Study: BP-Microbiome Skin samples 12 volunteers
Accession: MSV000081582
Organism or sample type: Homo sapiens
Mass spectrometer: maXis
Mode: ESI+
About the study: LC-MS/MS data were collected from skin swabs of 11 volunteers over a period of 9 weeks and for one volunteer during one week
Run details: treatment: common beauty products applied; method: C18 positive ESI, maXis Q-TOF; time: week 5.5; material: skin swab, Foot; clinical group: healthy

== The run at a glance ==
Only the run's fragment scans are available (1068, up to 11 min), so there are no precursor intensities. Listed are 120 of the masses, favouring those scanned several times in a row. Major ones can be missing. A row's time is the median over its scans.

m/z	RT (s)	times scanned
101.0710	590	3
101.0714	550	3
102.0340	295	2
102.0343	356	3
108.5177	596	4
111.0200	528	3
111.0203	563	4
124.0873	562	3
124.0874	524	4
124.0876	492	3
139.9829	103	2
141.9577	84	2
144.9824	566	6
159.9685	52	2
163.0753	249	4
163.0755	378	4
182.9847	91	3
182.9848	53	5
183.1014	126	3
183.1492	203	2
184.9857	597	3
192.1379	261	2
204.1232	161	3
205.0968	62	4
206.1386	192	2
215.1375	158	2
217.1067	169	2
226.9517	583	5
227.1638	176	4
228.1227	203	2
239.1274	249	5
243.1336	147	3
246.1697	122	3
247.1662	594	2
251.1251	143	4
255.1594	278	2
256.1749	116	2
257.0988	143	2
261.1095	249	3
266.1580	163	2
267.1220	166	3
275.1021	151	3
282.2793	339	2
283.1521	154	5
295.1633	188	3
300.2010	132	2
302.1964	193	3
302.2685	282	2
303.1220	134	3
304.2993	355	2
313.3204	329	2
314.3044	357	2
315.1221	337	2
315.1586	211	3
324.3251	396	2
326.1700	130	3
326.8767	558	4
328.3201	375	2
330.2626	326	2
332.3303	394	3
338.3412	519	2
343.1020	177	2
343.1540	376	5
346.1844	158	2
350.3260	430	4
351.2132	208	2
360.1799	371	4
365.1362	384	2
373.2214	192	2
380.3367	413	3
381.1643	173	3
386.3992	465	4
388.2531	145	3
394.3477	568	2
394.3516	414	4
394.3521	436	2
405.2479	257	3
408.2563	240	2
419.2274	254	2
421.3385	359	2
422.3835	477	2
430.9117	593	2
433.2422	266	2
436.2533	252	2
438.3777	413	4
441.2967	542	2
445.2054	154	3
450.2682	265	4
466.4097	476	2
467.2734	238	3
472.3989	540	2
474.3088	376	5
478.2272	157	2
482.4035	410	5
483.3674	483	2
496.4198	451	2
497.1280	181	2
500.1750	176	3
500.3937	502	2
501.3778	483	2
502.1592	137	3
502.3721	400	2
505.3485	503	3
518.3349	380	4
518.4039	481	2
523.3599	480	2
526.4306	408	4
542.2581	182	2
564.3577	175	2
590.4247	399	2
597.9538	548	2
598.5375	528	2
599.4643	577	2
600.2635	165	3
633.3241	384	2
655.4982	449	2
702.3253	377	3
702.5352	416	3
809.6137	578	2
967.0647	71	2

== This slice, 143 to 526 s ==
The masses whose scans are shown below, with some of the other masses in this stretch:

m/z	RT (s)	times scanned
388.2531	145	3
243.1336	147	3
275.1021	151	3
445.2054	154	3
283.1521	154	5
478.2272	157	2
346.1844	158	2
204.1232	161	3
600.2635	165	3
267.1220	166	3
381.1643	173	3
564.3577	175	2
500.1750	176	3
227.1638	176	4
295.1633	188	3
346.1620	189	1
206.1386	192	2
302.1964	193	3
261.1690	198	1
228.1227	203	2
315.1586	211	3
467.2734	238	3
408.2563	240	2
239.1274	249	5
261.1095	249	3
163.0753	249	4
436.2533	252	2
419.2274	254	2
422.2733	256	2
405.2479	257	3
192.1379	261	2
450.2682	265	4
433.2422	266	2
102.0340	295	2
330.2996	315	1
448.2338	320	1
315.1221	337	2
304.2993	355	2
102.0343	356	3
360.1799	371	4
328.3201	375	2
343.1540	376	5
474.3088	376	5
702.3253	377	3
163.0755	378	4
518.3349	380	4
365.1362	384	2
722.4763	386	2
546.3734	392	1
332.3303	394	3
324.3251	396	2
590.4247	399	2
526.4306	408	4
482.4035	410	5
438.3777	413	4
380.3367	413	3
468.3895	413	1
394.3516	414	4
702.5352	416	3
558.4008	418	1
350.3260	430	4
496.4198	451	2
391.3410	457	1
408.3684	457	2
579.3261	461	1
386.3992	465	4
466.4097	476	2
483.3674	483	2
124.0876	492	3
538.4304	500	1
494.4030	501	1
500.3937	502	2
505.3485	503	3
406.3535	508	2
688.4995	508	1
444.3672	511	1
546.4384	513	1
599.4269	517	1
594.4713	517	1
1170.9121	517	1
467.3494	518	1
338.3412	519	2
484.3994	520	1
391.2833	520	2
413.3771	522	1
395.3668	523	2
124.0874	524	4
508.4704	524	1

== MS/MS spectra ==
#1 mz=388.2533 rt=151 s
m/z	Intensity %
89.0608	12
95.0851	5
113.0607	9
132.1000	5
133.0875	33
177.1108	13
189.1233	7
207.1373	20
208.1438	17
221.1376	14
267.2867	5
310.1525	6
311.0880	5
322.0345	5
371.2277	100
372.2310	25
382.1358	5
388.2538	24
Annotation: Ion formula C16H38NO9+; adduct and structure open. Class: Organooxygen compounds.
Peaks: 388.2538: C16H38NO9+ (precursor); 371.2277: C16H35O9+; 207.1373: C13H19O2+; 177.1108: C8H17O4+; 113.0607: C6H9O2+; 95.0851: C7H11+; 89.0608: C4H9O2+

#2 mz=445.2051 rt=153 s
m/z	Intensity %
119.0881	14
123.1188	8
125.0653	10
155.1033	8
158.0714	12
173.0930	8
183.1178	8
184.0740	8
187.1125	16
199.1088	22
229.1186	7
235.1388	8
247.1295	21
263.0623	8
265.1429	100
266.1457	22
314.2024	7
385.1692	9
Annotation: Ion formula C21H33O10+; adduct and structure open.
Peaks: 265.1429: C15H21O4+; 187.1125: C13H15O+; 183.1178: C14H15+
Possible structures for C21H32O10 [M+H]+ (probability): dihydrophaseic acid 4-O-glucoside, CC(C=CC1(O)C2(C)COC1(C)CC(OC1OC(CO)C(O)C(O)C1O)C2)=CC(=O)O (0.17); something else (0.83)

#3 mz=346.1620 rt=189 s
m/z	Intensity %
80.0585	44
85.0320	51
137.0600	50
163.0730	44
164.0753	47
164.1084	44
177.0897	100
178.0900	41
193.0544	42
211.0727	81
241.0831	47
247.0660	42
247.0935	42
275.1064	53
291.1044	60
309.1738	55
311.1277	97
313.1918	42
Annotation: Best ion formula, uncertain: C19H24NO5+. A better scan would help confirm this. Some main peaks are unassigned, so the spectrum may be mixed.

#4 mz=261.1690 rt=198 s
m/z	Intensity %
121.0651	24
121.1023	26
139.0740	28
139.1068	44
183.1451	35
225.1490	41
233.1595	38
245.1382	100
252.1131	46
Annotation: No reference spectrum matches. Formula: undetermined. Precursor loses 2 H2O to 225.1490. Low-mass fragments fit 121.1023 C9H13+.

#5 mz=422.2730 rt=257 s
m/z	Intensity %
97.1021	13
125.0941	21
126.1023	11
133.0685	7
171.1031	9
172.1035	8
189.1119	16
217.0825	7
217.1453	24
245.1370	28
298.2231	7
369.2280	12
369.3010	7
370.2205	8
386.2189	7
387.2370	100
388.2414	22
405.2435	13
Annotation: Ion formula C20H40NO8+; adduct and structure open. Class: Fatty Acyls.
Peaks: 387.2370: C20H35O7+; 370.2205: C19H32NO6+; 369.2280: C20H33O6+; 245.1370: C12H21O5+; 189.1119: C9H17O4+; 97.1021: C7H13+

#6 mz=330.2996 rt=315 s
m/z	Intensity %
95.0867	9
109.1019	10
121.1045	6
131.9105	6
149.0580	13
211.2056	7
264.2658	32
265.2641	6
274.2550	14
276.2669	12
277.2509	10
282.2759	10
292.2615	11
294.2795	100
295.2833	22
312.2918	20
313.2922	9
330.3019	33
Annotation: Likely formula C19H39NO3 ([M+H]+, ion C19H40NO3+).
Peaks: 330.3019: C19H40NO3+ (precursor); 312.2918: C19H38NO2+; 294.2795: C19H36NO+; 277.2509: C19H33O+; 276.2669: C19H34N+; 211.2056: C14H27O+; 109.1019: C8H13+; 95.0867: C7H11+

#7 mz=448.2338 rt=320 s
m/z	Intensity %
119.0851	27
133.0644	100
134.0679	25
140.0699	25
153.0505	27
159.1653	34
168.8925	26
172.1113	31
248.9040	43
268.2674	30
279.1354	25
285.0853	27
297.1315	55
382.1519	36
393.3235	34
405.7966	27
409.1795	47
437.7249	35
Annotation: Best ion formula, uncertain: C24H34NO7+. This ion alone may not settle the call. Some main peaks are unassigned, so the spectrum may be mixed.

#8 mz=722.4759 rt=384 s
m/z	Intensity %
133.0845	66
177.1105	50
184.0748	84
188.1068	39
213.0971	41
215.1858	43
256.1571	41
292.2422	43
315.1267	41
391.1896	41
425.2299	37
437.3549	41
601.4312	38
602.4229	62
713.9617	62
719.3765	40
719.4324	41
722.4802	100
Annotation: Lipid: PC 32:6 (C40H68NO8P, [M+H]+).
Peaks: 722.4802: C40H69NO8P+ (precursor); 425.2299: C19H38O8P+; 188.1068: C12H14NO+

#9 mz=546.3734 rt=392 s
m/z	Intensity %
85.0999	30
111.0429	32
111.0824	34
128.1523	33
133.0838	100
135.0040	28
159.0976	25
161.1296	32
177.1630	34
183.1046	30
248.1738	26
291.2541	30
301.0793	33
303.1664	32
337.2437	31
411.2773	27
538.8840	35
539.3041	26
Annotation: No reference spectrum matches. Formula: undetermined. Low-mass fragments fit 85.0999 C6H13+.

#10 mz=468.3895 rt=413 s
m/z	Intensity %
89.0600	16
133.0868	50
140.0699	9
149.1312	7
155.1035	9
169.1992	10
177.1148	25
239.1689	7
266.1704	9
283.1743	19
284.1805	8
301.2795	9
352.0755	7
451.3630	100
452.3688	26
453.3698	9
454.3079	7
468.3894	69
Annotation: Ion formula C24H54NO7+; adduct and structure open. Class: Organooxygen compounds.
Peaks: 468.3894: C24H54NO7+ (precursor); 451.3630: C24H51O7+; 283.1743: C12H27O7+; 149.1312: C11H17+

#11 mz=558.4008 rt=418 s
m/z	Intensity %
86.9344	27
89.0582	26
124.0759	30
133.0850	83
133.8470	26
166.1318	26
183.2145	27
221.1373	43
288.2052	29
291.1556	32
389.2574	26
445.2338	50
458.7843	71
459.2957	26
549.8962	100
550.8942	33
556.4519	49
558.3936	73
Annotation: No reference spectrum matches. Formula: undetermined. Low-mass fragments fit 89.0582 C4H9O2+. Commonly read as 89.0582 (polyethylene glycol unit), though other structures fit.

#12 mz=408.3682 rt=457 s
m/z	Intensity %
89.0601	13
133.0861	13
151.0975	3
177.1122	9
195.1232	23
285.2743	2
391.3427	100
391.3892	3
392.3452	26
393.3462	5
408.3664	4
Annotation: [M+NH4]+ of C22H46O5; a weak lead is 2-[2-[2-(2-tetradecoxyethoxy)ethoxy]ethoxy]ethanol, CCCCCCCCCCCCCCOCCOCCOCCOCCO or something close to it. Class: Organooxygen compounds.
Peaks: 408.3664: C22H50NO5+ (precursor); 391.3427: C22H47O5+; 195.1232: C8H19O5+

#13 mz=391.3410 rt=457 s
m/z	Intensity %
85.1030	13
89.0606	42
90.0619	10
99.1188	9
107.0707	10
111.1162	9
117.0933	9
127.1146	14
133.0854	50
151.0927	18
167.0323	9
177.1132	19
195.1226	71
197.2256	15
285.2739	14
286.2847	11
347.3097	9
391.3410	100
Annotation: Elutes with scan 12, and together they fit one molecule, C22H46O5, as [M+NH4]+ there and [M+H]+ here. So this ion is probably C22H47O5+.
Peaks: 391.3410: C22H47O5+ (precursor); 197.2256: C14H29+; 195.1226: C8H19O5+; 111.1162: C8H15+; 107.0707: C4H11O3+
Possible structures for C22H46O5 [M+H]+ (probability): 2-[2-[2-(2-tetradecoxyethoxy)ethoxy]ethoxy]ethanol, CCCCCCCCCCCCCCOCCOCCOCCOCCO (0.48); something else (0.52)

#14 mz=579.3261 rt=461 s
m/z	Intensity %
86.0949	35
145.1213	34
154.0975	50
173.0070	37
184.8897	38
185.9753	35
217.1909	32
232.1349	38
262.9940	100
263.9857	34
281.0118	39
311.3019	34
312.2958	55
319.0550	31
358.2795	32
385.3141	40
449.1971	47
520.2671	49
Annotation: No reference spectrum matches. Formula: undetermined. Low-mass fragments fit 86.0949 C5H12N+. Commonly read as 86.0949 (leucine or isoleucine immonium), though other structures fit.

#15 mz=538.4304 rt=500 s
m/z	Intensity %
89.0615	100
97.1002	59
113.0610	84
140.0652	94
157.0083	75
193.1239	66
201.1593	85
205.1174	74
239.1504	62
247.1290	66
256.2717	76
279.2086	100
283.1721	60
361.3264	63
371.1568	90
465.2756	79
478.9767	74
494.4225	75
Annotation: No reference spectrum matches. Formula: undetermined. Low-mass fragments fit 113.0610 C6H9O2+, 97.1002 C7H13+.

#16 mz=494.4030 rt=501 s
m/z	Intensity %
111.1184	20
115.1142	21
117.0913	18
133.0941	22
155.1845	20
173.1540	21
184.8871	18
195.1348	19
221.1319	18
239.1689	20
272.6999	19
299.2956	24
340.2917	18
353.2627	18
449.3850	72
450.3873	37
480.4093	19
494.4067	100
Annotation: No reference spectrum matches. Formula: undetermined.

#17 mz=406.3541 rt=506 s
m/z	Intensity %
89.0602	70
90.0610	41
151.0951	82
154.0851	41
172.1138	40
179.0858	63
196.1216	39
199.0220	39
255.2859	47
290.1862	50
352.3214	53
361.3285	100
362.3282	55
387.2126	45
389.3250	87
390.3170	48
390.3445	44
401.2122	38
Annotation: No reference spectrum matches. Tentative formulas, best first: C22H48NO5+, score 0.47. Precursor loses NH3 to 389.3250, 3 H2O to 352.3214. Low-mass fragments fit 89.0602 C4H9O2+. Commonly read as 89.0602 (polyethylene glycol unit), though other structures fit.

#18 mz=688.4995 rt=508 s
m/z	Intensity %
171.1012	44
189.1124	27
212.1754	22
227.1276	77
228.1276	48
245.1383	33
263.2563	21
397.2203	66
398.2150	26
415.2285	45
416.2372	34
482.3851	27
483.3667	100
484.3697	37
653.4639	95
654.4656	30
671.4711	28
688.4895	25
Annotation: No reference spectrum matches. Formula: undetermined. Precursor loses NH3 to 671.4711, H2O + NH3 to 653.4639.

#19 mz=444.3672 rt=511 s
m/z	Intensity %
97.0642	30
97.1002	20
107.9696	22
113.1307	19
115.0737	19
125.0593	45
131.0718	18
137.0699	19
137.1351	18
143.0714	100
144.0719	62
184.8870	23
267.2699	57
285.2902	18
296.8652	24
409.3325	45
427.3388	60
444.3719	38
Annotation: Best ion formula, uncertain: C25H50NO5+.

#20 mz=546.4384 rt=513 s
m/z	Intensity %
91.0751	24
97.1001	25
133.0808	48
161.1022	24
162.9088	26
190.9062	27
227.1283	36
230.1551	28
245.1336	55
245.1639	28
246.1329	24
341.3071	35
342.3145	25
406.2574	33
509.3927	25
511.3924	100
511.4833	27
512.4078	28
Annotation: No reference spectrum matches. Formula: undetermined. Low-mass fragments fit 97.1001 C7H13+, 91.0751 C4H11O2+.

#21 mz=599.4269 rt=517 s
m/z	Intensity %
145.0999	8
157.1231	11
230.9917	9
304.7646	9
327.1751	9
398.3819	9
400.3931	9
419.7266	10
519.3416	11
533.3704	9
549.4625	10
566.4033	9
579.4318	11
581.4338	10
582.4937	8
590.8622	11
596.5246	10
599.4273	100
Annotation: Best ion formula, uncertain: C35H60NaO6+. This ion alone may not settle the call.

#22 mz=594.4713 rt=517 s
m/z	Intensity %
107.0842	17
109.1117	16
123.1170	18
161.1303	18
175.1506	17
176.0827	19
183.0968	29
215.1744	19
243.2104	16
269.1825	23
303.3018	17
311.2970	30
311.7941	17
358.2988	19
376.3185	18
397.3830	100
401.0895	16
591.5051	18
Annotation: Likely Daucosterol, CCC(CCC(C)C1CCC2C3CC=C4CC(OC5OC(CO)C(O)C(O)C5O)CCC4(C)C3CCC12C)C(C)C or a close isomer (C35H60O6, [M+NH4]+). Some main peaks are unassigned, so the spectrum may be mixed.

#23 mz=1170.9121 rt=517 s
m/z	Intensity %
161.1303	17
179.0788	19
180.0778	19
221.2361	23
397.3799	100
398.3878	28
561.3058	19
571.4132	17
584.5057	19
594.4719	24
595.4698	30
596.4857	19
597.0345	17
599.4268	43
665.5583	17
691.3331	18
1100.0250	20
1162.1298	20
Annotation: Appears at about the same time as scan 22, and the two masses fit one molecule, C35H60O6, as [M+NH4]+ there and [2M+NH4]+ here. That would make the ion C70H124NO12+.

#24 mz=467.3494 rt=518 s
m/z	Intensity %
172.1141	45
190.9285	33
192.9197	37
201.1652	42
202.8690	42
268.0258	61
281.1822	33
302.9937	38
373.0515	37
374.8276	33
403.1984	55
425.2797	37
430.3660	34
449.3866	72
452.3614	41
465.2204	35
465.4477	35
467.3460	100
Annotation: Best ion formula, uncertain: C29H48NaO3+. This ion alone may not settle the call. Some main peaks are unassigned, so the spectrum may be mixed.

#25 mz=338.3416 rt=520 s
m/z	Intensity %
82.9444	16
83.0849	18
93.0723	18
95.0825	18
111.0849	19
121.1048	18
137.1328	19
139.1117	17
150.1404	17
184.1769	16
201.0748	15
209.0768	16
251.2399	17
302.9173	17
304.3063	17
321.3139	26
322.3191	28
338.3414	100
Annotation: Best ion formula, uncertain: C22H44NO+.

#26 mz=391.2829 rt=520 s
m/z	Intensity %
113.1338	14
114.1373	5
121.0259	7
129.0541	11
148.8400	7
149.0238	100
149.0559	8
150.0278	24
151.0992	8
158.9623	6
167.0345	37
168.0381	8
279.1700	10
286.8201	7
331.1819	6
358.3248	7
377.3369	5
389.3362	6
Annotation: Likely formula C24H38O4 ([M+H]+, ion C24H39O4+). Class: Benzene and substituted derivatives.
Peaks: 167.0345: C8H7O4+; 149.0238: C8H5O3+; 129.0541: C6H9O3+; 113.1338: C8H17+

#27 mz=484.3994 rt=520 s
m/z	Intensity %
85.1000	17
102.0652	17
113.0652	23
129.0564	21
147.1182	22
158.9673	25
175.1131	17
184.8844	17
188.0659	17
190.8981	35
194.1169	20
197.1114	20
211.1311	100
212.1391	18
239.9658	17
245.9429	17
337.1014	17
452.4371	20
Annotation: Best ion formula, uncertain: C28H54NO5+. Some main peaks are unassigned, so the spectrum may be mixed.

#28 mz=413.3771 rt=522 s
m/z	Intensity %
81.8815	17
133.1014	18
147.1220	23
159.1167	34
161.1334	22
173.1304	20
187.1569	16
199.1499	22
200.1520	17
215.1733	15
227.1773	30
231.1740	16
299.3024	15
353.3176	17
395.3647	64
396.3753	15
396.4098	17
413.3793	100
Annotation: Ion formula C29H49O+; adduct and structure open.

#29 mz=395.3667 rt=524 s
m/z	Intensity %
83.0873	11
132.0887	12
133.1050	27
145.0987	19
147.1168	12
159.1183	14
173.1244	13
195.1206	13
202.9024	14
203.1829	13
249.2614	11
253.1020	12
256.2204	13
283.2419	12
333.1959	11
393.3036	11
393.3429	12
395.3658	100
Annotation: Best ion formula, uncertain: C29H47+. A better scan would help confirm this. Some main peaks are unassigned, so the spectrum may be mixed.

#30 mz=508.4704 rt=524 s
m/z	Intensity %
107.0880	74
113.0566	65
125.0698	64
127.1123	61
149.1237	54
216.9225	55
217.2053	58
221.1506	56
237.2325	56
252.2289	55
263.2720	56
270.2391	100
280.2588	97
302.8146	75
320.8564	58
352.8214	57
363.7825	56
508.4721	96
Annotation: Best ion formula, uncertain: C32H62NO3+. A better scan would help confirm this. Some main peaks are unassigned, so the spectrum may be mixed.

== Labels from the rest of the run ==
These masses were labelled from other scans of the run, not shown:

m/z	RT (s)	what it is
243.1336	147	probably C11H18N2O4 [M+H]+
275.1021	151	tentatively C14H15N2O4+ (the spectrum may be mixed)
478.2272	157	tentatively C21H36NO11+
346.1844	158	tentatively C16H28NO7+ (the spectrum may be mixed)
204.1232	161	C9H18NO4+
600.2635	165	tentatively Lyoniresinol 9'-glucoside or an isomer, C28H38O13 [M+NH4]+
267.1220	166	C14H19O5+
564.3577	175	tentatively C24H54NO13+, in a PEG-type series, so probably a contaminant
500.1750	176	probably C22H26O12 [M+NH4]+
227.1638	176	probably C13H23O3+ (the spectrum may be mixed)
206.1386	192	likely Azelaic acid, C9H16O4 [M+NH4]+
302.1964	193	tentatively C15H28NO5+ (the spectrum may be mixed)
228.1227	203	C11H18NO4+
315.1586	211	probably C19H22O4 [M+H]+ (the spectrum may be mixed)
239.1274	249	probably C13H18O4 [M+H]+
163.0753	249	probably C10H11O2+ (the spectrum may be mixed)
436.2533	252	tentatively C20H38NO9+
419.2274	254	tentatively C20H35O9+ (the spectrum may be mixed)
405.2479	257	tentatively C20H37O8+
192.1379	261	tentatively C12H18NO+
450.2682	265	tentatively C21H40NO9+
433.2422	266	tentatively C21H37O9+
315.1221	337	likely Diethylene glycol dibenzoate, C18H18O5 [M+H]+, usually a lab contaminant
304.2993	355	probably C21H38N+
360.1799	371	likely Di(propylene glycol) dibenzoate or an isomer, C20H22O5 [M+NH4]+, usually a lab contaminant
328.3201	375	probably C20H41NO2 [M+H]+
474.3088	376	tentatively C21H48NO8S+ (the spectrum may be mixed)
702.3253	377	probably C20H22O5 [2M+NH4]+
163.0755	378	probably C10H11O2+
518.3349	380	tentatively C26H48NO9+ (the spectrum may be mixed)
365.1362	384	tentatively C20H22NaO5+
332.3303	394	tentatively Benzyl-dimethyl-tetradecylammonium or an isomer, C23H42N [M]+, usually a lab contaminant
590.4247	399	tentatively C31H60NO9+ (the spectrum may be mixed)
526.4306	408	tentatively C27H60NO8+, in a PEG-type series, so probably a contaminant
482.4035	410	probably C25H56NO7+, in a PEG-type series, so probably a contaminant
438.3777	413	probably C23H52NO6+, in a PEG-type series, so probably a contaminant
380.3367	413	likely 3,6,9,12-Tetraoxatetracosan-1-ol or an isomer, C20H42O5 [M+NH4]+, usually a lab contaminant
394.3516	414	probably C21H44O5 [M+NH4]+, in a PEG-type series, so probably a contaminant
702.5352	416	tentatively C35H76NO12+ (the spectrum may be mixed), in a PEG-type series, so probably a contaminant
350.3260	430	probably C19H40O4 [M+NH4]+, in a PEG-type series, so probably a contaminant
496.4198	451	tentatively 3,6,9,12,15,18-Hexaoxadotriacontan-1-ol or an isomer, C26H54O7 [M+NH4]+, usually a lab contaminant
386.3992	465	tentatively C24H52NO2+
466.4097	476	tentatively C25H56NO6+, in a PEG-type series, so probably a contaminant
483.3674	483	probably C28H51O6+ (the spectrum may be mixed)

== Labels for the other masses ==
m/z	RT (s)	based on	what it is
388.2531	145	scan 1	C16H38NO9+, in a PEG-type series, so probably a contaminant
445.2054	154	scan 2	C21H33O10+
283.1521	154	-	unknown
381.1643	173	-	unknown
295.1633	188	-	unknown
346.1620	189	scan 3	tentatively C19H24NO5+ (the spectrum may be mixed)
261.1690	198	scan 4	unknown
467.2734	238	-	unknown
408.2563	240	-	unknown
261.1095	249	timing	probably [M+Na]+ of the molecule that gives 239.1274 (C13H18O4)
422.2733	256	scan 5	C20H40NO8+
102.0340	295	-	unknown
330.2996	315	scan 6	probably C19H39NO3 [M+H]+
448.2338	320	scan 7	tentatively C24H34NO7+ (the spectrum may be mixed)
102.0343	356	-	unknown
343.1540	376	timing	probably [M+H]+ of the molecule that gives 360.1799 (likely Di(propylene glycol) dibenzoate or an isomer), usually a lab contaminant
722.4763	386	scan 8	PC 32:6, C40H68NO8P [M+H]+, though it lies in a PEG-type series
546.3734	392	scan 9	unknown
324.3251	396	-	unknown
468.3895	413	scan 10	C24H54NO7+
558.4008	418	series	likely a PEG-type polymer or detergent, one of a series 44.026 Da apart in neutral mass
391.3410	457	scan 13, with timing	probably [M+H]+ of the molecule that gives 408.3684 (C22H46O5), usually a lab contaminant
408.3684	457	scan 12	tentatively 2-[2-[2-(2-tetradecoxyethoxy)ethoxy]ethoxy]ethanol or an isomer, C22H46O5 [M+NH4]+, usually a lab contaminant
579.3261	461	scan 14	unknown
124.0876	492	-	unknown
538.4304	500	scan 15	unknown
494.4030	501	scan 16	unknown
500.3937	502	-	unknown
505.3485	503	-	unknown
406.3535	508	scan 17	unknown
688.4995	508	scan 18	unknown
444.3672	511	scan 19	tentatively C25H50NO5+
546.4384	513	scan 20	unknown
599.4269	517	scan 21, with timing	probably [M+Na]+ of the molecule that gives 594.4713 (likely Daucosterol or an isomer)
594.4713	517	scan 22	likely Daucosterol or an isomer, C35H60O6 [M+NH4]+ (the spectrum may be mixed)
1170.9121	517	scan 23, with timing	probably [2M+NH4]+ of the molecule that gives 594.4713 (likely Daucosterol or an isomer)
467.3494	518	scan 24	tentatively C29H48NaO3+ (the spectrum may be mixed)
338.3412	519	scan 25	tentatively C22H44NO+
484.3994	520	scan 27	tentatively C28H54NO5+ (the spectrum may be mixed)
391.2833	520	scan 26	probably C24H38O4 [M+H]+
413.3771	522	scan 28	probably C29H49O+
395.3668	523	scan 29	tentatively C29H47+ (the spectrum may be mixed)
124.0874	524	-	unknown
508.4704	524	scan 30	tentatively C32H62NO3+ (the spectrum may be mixed)

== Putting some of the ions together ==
- At 249 s, 2 masses probably come from one molecule, C13H18O4: 239.1274 [M+H]+ and 261.1095 [M+Na]+.
- At 371 s, 2 masses probably come from one molecule, likely Di(propylene glycol) dibenzoate or an isomer (C20H22O5), usually a lab contaminant: 360.1799 [M+NH4]+ and 343.1540 [M+H]+.
- At 457 s, 2 masses probably come from one molecule, tentatively 2-[2-[2-(2-tetradecoxyethoxy)ethoxy]ethoxy]ethanol or an isomer (C22H46O5), usually a lab contaminant: 408.3684 [M+NH4]+ and 391.3410 [M+H]+.
- At 517 s, 3 masses probably come from one molecule, likely Daucosterol or an isomer (C35H60O6): 594.4713 [M+NH4]+, 599.4269 [M+Na]+ and 1170.9121 [2M+NH4]+.